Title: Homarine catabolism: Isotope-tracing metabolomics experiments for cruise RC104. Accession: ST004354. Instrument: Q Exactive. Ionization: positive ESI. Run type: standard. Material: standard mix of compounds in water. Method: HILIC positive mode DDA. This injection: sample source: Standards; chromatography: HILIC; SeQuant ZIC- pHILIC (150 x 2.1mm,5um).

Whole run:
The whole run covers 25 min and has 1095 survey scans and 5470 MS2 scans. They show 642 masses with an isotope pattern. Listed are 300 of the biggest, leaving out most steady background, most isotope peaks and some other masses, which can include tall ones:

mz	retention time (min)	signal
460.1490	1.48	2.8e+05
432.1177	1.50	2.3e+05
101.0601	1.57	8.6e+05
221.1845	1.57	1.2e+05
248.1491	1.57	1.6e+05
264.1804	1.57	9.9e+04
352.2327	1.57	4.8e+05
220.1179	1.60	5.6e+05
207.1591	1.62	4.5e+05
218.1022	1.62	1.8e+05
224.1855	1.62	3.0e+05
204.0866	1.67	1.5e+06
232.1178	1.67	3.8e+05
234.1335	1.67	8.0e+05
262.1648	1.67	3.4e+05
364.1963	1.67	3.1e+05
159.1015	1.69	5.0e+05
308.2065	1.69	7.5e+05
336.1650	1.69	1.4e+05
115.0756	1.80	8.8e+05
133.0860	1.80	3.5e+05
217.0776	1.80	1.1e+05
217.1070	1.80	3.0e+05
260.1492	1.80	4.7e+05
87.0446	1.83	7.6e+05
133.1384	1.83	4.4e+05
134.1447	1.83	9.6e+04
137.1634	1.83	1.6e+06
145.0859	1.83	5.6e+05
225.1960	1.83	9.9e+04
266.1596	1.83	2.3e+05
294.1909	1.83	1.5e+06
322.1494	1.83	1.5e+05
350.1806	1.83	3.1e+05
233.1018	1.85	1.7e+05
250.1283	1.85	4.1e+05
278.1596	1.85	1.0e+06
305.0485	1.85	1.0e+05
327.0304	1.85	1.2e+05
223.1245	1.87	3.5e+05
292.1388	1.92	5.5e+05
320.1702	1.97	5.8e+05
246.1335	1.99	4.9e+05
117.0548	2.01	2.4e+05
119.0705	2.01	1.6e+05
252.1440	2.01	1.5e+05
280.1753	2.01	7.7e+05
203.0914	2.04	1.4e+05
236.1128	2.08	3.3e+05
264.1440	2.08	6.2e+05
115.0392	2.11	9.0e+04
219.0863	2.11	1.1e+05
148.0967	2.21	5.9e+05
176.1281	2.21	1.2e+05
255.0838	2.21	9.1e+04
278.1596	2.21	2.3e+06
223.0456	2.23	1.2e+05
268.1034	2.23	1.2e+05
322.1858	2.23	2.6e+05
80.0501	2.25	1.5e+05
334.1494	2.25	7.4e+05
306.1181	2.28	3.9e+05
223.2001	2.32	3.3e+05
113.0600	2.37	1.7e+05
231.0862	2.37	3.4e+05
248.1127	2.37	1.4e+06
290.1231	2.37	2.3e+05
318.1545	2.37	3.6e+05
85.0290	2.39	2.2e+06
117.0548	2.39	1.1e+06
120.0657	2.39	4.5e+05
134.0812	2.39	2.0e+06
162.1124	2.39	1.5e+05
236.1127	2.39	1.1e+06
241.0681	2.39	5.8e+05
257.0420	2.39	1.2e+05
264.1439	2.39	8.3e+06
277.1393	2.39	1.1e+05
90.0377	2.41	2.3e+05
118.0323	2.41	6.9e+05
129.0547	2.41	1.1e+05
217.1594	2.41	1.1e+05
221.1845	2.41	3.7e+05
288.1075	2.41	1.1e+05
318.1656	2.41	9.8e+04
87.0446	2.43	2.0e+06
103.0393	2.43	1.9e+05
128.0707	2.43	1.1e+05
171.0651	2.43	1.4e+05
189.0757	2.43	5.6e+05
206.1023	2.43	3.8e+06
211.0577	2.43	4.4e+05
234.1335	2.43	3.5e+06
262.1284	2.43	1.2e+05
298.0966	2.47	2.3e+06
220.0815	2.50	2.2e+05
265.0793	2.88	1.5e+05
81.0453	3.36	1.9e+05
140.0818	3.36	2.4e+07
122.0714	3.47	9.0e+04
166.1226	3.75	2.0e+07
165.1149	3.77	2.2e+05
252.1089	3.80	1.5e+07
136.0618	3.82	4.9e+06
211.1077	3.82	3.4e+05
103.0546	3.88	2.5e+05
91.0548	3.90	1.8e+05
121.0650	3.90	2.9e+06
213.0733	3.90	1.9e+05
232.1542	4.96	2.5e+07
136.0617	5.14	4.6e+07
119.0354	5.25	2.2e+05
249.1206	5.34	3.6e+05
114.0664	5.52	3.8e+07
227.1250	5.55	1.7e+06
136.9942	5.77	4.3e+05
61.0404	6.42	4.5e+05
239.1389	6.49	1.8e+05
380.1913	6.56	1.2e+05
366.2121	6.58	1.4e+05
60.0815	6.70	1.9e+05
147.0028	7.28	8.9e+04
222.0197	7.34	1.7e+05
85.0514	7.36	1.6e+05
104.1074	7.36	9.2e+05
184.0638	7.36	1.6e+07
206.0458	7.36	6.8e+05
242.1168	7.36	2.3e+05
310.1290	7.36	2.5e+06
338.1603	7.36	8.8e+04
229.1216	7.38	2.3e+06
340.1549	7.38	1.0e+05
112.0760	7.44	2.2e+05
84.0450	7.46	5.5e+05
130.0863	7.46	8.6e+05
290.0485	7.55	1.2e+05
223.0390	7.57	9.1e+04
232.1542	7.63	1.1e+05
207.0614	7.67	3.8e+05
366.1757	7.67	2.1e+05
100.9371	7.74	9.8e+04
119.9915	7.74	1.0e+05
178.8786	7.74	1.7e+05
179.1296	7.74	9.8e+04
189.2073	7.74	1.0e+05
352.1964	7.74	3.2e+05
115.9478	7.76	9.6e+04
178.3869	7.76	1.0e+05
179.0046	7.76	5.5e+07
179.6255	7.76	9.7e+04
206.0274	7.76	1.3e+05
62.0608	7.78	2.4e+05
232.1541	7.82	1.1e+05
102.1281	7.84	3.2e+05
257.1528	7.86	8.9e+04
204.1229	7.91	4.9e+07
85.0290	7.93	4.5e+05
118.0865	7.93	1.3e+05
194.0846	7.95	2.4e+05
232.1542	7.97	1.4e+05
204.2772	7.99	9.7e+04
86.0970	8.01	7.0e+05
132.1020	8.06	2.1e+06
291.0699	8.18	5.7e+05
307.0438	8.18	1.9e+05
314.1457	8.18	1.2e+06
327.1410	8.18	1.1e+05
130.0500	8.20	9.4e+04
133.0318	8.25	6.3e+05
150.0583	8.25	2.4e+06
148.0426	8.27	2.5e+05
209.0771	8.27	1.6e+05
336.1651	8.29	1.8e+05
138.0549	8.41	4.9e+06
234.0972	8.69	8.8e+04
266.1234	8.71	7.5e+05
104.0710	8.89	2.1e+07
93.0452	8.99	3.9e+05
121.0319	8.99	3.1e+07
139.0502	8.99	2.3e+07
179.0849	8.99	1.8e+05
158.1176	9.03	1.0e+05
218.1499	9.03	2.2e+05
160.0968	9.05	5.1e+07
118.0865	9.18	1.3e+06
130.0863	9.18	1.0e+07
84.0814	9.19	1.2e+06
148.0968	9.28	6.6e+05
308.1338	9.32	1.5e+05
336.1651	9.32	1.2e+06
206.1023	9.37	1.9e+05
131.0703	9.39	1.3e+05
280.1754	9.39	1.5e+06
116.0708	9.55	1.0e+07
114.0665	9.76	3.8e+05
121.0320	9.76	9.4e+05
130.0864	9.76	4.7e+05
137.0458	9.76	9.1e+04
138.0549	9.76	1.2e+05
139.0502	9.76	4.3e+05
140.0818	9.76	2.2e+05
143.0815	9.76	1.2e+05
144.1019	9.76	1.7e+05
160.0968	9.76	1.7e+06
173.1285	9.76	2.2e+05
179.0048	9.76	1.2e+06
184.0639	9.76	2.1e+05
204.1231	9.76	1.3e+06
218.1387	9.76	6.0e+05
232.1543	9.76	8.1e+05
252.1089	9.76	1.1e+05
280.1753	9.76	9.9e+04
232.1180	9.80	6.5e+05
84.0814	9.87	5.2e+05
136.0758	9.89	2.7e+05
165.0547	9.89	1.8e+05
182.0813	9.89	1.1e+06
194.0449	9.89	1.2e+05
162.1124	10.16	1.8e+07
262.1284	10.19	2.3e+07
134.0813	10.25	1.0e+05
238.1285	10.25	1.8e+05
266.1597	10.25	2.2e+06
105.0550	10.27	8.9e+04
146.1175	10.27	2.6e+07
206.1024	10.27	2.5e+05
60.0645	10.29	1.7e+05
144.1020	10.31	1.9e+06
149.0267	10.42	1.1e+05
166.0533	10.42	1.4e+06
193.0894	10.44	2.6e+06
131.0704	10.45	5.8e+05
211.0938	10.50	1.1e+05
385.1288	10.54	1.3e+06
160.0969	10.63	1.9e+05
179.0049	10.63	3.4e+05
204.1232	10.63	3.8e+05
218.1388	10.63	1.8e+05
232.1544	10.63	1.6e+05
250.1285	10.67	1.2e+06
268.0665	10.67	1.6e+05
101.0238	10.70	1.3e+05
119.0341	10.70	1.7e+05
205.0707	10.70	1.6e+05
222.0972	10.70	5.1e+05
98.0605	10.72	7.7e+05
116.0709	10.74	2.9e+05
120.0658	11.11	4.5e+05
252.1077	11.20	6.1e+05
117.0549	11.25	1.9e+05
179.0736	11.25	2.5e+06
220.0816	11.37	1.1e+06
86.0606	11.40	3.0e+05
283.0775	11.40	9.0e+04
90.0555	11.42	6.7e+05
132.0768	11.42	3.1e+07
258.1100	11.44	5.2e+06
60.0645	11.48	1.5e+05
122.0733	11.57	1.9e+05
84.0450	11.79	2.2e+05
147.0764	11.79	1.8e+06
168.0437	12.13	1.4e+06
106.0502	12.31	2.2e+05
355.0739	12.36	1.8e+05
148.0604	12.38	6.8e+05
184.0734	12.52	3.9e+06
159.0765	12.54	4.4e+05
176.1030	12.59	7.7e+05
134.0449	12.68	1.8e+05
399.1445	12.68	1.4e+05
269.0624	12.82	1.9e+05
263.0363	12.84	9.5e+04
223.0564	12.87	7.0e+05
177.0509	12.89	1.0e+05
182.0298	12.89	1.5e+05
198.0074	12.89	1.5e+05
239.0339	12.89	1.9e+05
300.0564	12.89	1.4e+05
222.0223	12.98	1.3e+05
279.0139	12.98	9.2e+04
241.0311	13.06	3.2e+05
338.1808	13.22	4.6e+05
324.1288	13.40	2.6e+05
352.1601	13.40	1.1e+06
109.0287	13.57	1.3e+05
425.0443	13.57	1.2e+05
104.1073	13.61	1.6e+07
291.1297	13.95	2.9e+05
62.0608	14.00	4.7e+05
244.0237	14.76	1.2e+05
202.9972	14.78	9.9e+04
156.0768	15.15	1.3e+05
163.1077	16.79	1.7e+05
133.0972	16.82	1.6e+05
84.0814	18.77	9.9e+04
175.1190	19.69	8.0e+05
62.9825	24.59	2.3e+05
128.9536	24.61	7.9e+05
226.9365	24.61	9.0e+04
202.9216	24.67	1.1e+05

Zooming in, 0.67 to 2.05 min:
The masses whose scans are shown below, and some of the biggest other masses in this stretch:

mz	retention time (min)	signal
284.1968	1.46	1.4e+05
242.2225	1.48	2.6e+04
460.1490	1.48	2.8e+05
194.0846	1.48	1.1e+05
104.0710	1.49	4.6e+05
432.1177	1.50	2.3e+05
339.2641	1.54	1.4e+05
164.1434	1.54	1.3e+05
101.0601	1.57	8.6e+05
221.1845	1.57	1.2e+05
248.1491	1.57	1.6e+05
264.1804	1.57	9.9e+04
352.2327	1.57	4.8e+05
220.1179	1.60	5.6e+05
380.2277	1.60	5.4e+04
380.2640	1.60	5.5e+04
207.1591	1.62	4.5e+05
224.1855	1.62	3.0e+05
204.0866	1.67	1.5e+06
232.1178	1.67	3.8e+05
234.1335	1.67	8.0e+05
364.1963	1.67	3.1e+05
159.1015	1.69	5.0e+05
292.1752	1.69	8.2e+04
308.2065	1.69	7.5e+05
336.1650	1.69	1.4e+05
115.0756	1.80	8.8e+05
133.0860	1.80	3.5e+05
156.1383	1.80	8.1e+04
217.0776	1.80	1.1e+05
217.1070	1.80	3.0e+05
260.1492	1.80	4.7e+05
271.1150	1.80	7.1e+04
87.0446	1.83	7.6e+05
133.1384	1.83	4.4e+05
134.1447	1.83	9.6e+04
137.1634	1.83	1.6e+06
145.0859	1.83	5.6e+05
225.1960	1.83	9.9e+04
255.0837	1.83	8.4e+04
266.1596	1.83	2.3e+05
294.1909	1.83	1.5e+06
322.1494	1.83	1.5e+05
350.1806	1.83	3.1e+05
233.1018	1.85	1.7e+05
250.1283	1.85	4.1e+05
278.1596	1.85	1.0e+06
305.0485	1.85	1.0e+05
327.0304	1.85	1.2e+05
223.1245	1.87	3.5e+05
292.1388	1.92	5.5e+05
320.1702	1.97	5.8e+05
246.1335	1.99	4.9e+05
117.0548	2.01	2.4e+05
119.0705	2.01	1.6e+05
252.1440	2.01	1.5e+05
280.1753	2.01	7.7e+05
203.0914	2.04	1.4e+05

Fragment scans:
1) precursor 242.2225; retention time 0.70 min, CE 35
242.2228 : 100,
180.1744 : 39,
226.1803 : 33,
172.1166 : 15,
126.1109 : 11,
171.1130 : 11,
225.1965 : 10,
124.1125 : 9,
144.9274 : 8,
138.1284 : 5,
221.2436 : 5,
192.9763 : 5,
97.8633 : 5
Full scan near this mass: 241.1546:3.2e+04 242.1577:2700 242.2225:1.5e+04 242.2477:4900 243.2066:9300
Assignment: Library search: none. No formula scored well. Precursor loses NH3 to 225.1965. By mass alone: 138.1284 C9H16N+, 124.1125 C8H14N+.

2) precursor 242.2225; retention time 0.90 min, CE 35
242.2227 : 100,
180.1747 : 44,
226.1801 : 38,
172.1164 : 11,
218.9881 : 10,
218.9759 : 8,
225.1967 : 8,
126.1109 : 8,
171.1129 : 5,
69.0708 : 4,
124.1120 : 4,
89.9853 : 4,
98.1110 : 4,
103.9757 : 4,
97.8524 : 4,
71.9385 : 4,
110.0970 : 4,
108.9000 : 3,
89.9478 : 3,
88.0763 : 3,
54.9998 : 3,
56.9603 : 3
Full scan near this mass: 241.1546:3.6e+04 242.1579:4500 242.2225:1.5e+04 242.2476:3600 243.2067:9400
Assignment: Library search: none. No formula scored well. Precursor loses NH3 to 225.1967. By mass alone: 110.0970 C7H12N+, 88.0763 C4H10NO+.

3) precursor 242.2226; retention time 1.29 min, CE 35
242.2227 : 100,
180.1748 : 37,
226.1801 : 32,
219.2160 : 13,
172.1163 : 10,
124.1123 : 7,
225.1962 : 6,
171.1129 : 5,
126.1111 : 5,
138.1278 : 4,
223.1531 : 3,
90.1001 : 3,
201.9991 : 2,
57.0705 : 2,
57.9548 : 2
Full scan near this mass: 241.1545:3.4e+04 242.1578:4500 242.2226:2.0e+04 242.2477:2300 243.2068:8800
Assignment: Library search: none. No formula scored well. Precursor loses NH3 to 225.1962. By mass alone: 138.1278 C9H16N+, 124.1123 C8H14N+, 57.0705 C4H9+.

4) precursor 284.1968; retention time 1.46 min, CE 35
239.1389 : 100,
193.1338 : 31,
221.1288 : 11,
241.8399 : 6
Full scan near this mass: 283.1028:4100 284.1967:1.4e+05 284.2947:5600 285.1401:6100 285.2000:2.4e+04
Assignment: Best ion formula, uncertain: C14H26N3O3+. (p = 0.86).
Peak formulas, by exact mass: 193.1338 C11H17N2O+; 221.1288 C12H17N2O2+; 239.1389 C12H19N2O3+

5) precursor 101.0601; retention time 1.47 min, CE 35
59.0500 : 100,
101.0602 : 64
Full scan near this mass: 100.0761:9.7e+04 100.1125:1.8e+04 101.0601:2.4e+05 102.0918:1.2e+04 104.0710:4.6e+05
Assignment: Best ion formula, uncertain: C5H9O2+. (p = 0.52).
Candidates for C5H8O2 [M+H]+, with the chance of each: Allyl acetate, C=CCOC(C)=O 33%; none of these 67%
Peak formulas, by exact mass: 59.0500 C3H7O+; 101.0602 C5H9O2+ (precursor)

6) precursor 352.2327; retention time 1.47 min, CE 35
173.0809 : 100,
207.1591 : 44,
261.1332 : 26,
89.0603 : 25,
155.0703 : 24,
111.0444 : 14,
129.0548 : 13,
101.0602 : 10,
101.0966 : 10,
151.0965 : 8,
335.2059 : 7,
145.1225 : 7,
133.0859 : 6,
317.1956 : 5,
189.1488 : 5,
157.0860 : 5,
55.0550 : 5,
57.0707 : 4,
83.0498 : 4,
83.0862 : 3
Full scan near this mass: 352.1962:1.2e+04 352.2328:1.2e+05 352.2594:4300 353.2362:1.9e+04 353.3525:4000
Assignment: Tentatively 6-[2-[2-(2-butoxyethoxy)ethoxy]ethoxy]-6-oxohexanoic acid, CCCCOCCOCCOCCOC(=O)CCCCC(=O)O (C16H30O7, [M+NH4]+). (p = 0.55).
Candidates for C16H30O7 [M+NH4]+, with the chance of each: 6-[2-[2-(2-butoxyethoxy)ethoxy]ethoxy]-6-oxohexanoic acid, CCCCOCCOCCOCCOC(=O)CCCCC(=O)O 55%; none of these 45%
Peak formulas, by exact mass: 55.0550 C4H7+; 57.0707 C4H9+; 83.0498 C5H7O+; 89.0603 C4H9O2+; 101.0602 C5H9O2+; 101.0966 C6H13O+; 111.0444 C6H7O2+; 129.0548 C6H9O3+; 133.0859 C6H13O3+; 145.1225 C8H17O2+; 151.0965 C6H15O4+; 155.0703 C8H11O3+; 157.0860 C8H13O3+; 173.0809 C8H13O4+; 189.1488 C10H21O3+; 207.1591 C10H23O4+

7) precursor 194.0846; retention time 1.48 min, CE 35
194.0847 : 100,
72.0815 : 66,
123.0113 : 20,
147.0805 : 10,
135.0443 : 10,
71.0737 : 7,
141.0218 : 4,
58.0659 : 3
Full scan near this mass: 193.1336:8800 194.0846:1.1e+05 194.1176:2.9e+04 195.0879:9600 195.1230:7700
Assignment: Best ion formula, uncertain: C7H16NO3S+. (p = 0.77).
Peak formulas, by exact mass: 58.0659 C3H8N+; 72.0815 C4H10N+; 123.0113 C3H7O3S+; 194.0847 C7H16NO3S+ (precursor)

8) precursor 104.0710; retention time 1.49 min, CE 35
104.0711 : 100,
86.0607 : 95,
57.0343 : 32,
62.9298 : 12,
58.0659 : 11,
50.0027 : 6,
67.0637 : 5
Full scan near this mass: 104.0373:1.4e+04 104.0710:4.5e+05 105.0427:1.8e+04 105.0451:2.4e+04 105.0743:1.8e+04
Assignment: Likely 3-aminoisobutanoic acid, CC(CN)C(=O)O (C4H9NO2, [M+H]+). (p = 0.79).
Candidates for C4H9NO2 [M+H]+, with the chance of each: 3-aminoisobutanoic acid, CC(CN)C(=O)O 79%; none of these 21%
Peak formulas, by exact mass: 57.0343 C3H5O+; 58.0659 C3H8N+; 86.0607 C4H8NO+; 104.0711 C4H10NO2+ (precursor)

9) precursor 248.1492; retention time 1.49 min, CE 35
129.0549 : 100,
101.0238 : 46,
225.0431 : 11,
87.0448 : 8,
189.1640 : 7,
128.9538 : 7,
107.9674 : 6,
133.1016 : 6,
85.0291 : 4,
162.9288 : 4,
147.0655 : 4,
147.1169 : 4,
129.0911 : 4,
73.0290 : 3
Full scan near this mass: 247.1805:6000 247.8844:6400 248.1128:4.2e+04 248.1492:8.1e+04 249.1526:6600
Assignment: Ion formula C11H22NO5+; adduct and structure open. (p = 0.97).
Peak formulas, by exact mass: 85.0291 C4H5O2+; 87.0448 C4H7O2+; 101.0238 C4H5O3+; 129.0549 C6H9O3+; 133.1016 C10H13+; 147.0655 C6H11O4+

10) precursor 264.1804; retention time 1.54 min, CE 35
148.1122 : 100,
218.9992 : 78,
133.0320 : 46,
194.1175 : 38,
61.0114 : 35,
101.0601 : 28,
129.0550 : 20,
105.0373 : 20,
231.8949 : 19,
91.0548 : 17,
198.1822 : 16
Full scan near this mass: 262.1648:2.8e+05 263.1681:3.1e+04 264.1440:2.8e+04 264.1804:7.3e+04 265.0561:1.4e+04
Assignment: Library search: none. No formula scored well. By mass alone: 101.0601 C5H9O2+, 91.0548 C7H7+. Often a marker: 91.0548 (benzyl or tropylium); isomers are possible.

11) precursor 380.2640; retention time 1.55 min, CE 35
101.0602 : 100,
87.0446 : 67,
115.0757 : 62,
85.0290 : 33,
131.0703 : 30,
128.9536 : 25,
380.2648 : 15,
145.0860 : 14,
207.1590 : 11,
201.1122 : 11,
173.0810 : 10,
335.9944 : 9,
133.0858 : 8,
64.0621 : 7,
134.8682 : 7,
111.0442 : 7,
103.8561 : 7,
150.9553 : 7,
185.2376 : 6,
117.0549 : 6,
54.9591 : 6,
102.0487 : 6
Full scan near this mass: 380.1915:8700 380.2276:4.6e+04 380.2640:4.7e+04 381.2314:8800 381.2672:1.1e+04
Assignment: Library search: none. Formula candidates: C18H38NO7+ 0.84. The first would be C18H34O7 as [M+NH4]+. If C18H38NO7+: fragments: 207.1590 C10H23O4+, 201.1122 C10H17O4+, 173.0810 C8H13O4+, 145.0860 C7H13O3+, 133.0858 C6H13O3+, 131.0703 C6H11O3+, 117.0549 C5H9O3+, 115.0757 C6H11O2+, 111.0442 C6H7O2+, 101.0602 C5H9O2+, 87.0446 C4H7O2+, 85.0290 C4H5O2+. The spectrum may be mixed.

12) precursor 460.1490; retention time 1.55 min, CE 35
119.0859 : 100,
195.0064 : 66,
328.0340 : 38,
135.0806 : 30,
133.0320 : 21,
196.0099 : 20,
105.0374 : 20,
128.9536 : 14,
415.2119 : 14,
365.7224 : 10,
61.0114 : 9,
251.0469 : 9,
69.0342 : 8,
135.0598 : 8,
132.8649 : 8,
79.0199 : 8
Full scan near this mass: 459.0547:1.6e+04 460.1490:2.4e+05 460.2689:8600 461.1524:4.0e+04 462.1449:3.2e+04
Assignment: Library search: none. Formula candidates: C19H31N3O4PS2+ 0.09. By mass alone: 135.0806 C9H11O+, 119.0859 C9H11+, 69.0342 C4H5O+.

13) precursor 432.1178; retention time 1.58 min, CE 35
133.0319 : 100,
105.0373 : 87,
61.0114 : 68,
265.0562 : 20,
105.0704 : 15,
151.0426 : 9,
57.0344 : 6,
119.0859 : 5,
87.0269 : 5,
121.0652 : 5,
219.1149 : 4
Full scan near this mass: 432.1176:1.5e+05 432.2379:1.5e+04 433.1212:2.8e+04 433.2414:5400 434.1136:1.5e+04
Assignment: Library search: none. No formula scored well. By mass alone: 121.0652 C8H9O+, 119.0859 C9H11+, 105.0704 C8H9+.

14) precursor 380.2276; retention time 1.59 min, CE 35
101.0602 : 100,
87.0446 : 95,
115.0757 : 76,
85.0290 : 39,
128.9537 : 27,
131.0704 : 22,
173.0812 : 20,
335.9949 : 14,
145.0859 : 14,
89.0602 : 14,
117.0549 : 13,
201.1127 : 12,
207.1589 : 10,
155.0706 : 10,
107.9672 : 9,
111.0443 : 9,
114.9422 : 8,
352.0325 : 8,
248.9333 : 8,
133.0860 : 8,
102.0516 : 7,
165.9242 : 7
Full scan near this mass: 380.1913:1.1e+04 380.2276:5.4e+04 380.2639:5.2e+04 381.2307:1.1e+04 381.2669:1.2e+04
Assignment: C17H34NO8+; most likely C17H30O8 as [M+NH4]+. No structure assigned. (p = 0.78) The spectrum may be mixed.
Peak formulas, by exact mass: 85.0290 C4H5O2+; 87.0446 C4H7O2+; 89.0602 C4H9O2+; 101.0602 C5H9O2+; 111.0443 C6H7O2+; 115.0757 C6H11O2+; 117.0549 C5H9O3+; 131.0704 C6H11O3+; 133.0860 C6H13O3+; 145.0859 C7H13O3+; 155.0706 C8H11O3+; 173.0812 C8H13O4+; 201.1127 C10H17O4+; 207.1589 C10H23O4+

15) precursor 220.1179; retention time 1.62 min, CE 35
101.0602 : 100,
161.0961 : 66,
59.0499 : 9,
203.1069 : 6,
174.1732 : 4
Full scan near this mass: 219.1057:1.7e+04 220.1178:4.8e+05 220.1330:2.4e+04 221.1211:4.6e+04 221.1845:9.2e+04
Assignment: Best ion formula, uncertain: C9H18NO5+. (p = 0.59).
Peak formulas, by exact mass: 59.0499 C3H7O+; 101.0602 C5H9O2+

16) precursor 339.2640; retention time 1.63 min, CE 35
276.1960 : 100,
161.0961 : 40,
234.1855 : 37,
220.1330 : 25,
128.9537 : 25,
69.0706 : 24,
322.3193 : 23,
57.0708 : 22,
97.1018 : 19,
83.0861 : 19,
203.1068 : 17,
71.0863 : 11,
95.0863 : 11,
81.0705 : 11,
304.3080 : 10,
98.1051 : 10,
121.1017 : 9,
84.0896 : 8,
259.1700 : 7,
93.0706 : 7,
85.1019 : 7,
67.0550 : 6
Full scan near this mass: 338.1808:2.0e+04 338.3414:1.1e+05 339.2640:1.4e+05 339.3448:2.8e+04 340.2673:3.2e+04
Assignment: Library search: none. No formula scored well. By mass alone: 121.1017 C9H13+, 97.1018 C7H13+, 95.0863 C7H11+, 93.0706 C7H9+, 85.1019 C6H13+, 83.0861 C6H11+, 81.0705 C6H9+.

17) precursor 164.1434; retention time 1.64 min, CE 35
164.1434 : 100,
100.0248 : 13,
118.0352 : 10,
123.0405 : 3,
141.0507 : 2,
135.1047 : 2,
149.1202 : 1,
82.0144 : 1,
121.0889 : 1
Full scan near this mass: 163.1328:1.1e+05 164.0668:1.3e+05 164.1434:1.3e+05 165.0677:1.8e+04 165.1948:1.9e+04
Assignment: Best ion formula, uncertain: C11H18N+. The call may need more than this one scan. The spectrum may be mixed.

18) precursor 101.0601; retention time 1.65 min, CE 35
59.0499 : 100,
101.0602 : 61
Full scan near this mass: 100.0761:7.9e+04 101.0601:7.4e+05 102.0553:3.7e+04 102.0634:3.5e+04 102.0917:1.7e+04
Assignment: Comes out with scan 15, whose fragments include this mass, so it may be a piece broken off in the ion source. Going by this scan only: Best ion formula, uncertain: C5H9O2+. This scan alone may not settle the call. (p = 0.75).
Candidates for C5H8O2 [M+H]+, with the chance of each: Allyl acetate, C=CCOC(C)=O 23%; CCC(=O)C(C)=O 6%; 3-propyloxiran-2-one, CCCC1OC1=O 5%; none of these 66%
Peak formulas, by exact mass: 59.0499 C3H7O+; 101.0602 C5H9O2+ (precursor)

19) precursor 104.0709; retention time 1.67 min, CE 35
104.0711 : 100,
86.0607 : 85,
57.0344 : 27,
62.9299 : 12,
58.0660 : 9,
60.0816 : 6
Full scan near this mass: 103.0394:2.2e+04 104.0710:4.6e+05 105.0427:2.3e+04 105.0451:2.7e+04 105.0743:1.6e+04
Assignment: Likely 3-aminoisobutanoic acid, CC(CN)C(=O)O (C4H9NO2, [M+H]+). (p = 0.79).
Candidates for C4H9NO2 [M+H]+, with the chance of each: 3-aminoisobutanoic acid, CC(CN)C(=O)O 79%; none of these 21%
Peak formulas, by exact mass: 57.0344 C3H5O+; 58.0660 C3H8N+; 60.0816 C3H10N+; 86.0607 C4H8NO+; 104.0711 C4H10NO2+ (precursor)

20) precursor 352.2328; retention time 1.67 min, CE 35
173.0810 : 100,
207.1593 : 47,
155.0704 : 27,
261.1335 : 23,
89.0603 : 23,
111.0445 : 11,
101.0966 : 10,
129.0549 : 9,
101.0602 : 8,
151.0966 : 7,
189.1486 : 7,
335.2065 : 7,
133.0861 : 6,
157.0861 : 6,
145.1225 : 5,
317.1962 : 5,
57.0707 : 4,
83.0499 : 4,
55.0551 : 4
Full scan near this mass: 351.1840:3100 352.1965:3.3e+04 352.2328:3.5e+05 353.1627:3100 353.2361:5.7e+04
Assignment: Tentatively 6-[2-[2-(2-butoxyethoxy)ethoxy]ethoxy]-6-oxohexanoic acid, CCCCOCCOCCOCCOC(=O)CCCCC(=O)O (C16H30O7, [M+NH4]+). (p = 0.55).
Candidates for C16H30O7 [M+NH4]+, with the chance of each: 6-[2-[2-(2-butoxyethoxy)ethoxy]ethoxy]-6-oxohexanoic acid, CCCCOCCOCCOCCOC(=O)CCCCC(=O)O 55%; none of these 45%
Peak formulas, by exact mass: 57.0707 C4H9+; 83.0499 C5H7O+; 89.0603 C4H9O2+; 101.0602 C5H9O2+; 101.0966 C6H13O+; 111.0445 C6H7O2+; 129.0549 C6H9O3+; 133.0861 C6H13O3+; 145.1225 C8H17O2+; 151.0966 C6H15O4+; 155.0704 C8H11O3+; 157.0861 C8H13O3+; 173.0810 C8H13O4+; 189.1486 C10H21O3+; 207.1593 C10H23O4+; 317.1962 C16H29O6+

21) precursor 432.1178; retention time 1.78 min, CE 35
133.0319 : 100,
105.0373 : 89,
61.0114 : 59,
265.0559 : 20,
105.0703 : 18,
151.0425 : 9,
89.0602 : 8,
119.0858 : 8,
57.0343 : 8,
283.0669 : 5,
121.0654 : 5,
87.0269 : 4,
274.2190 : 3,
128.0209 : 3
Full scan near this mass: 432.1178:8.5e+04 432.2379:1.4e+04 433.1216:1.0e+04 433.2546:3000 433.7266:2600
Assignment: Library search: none. No formula scored well. By mass alone: 119.0858 C9H11+, 105.0703 C8H9+, 89.0602 C4H9O2+.

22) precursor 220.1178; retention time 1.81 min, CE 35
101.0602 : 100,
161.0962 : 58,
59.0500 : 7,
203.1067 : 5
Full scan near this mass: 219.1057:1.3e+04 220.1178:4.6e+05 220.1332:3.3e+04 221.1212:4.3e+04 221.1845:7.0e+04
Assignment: Best ion formula, uncertain: C9H18NO5+. (p = 0.59).
Peak formulas, by exact mass: 59.0500 C3H7O+; 101.0602 C5H9O2+

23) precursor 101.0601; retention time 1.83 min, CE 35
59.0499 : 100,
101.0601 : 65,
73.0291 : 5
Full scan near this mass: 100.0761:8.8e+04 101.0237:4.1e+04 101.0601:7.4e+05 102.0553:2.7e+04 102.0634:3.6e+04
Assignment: This mass peaks at the same time as that of scan 15, whose fragments include this mass, so it may be a piece broken off in the ion source. From this scan alone: Best ion formula, uncertain: C5H9O2+. (p = 0.77).
Candidates for C5H8O2 [M+H]+, with the chance of each: Allyl acetate, C=CCOC(C)=O 33%; CCC(=O)C(C)=O 4%; none of these 63%
Peak formulas, by exact mass: 59.0499 C3H7O+; 73.0291 C3H5O2+; 101.0601 C5H9O2+ (precursor)

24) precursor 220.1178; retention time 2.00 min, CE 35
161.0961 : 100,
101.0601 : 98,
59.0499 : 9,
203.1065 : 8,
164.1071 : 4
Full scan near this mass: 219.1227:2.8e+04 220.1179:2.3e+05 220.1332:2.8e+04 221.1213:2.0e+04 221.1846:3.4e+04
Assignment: Best ion formula, uncertain: C9H18NO5+. Some main peaks are unassigned, so the spectrum may be mixed.

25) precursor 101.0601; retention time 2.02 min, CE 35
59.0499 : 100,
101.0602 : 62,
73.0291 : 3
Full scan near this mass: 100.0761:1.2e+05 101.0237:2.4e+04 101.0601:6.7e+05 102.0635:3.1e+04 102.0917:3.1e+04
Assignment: This mass peaks at the same time as that of scan 15, whose fragments include this mass, so it may be a piece formed before the scan. From this scan alone: Best ion formula, uncertain: C5H9O2+. (p = 0.77).
Candidates for C5H8O2 [M+H]+, with the chance of each: Allyl acetate, C=CCOC(C)=O 33%; CCC(=O)C(C)=O 3%; none of these 64%
Peak formulas, by exact mass: 59.0499 C3H7O+; 101.0602 C5H9O2+ (precursor)

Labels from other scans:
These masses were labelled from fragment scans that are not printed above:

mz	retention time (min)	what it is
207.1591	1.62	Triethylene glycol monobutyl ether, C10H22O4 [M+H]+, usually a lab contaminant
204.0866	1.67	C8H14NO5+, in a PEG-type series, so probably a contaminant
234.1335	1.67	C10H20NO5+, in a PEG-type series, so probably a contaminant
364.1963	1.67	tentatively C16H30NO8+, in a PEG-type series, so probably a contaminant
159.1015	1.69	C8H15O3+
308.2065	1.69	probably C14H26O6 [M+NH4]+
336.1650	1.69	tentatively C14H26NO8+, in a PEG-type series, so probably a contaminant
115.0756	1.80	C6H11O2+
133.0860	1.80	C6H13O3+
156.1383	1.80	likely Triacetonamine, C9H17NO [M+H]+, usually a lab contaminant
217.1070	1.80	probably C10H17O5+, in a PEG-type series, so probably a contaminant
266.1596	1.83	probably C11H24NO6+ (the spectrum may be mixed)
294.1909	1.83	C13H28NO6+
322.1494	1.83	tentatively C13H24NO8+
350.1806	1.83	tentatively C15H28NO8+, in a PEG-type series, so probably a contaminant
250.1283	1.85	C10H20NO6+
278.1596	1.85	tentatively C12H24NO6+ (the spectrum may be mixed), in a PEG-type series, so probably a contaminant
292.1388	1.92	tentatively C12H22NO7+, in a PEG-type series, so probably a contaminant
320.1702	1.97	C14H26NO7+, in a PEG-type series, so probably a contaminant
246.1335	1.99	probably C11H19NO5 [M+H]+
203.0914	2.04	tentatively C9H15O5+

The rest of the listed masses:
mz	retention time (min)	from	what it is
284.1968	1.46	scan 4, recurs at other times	tentatively C14H26N3O3+ (perhaps background, or a peak's tail)
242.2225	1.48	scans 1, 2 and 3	unknown
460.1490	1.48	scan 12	unknown
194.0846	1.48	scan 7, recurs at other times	tentatively C7H16NO3S+ (perhaps background, or a peak's tail)
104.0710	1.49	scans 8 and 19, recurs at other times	likely 3-aminoisobutanoic acid, C4H9NO2 [M+H]+ (perhaps background, or a peak's tail)
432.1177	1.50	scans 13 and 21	unknown
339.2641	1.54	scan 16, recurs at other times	unknown (perhaps background, or a peak's tail)
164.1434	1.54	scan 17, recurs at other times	tentatively C11H18N+ (the spectrum may be mixed) (perhaps background, or a peak's tail)
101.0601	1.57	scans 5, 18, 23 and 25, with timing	C5H9O2+, probably an in-source fragment of the molecule that gives 220.1179 (tentatively C9H18NO5+)
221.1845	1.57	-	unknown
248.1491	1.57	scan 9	C11H22NO5+
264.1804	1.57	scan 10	unknown
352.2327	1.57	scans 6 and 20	tentatively 6-[2-[2-(2-butoxyethoxy)ethoxy]ethoxy]-6-oxohexanoic acid, C16H30O7 [M+NH4]+, usually a lab contaminant
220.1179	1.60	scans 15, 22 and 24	tentatively C9H18NO5+
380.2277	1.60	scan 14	probably C17H30O8 [M+NH4]+ (the spectrum may be mixed)
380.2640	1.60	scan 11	unknown
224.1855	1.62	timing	probably [M+NH4]+ of the molecule that gives 207.1591 (Triethylene glycol monobutyl ether), usually a lab contaminant
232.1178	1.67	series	likely an ethoxylated polymer, in a series with steps of C2H4O
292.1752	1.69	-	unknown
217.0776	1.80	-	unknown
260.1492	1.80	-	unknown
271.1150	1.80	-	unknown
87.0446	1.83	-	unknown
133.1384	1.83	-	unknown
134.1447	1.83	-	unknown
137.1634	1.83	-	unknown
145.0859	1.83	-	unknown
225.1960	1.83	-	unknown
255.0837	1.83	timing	probably [M+Na]+ of the molecule that gives 250.1283 (C10H16O6)
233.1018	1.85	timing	probably [M+H]+ of the molecule that gives 250.1283 (C10H16O6)
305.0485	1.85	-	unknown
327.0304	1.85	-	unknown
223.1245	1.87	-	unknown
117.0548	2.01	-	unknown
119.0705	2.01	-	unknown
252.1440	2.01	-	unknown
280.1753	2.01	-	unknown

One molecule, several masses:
- At 1.62 min, 2 masses probably come from one molecule, Triethylene glycol monobutyl ether (C10H22O4), usually a lab contaminant: 207.1591 [M+H]+ and 224.1855 [M+NH4]+.
- At 1.85 min, 3 masses probably come from one molecule, C10H16O6: 250.1283 [M+NH4]+, 233.1018 [M+H]+ and 255.0837 [M+Na]+.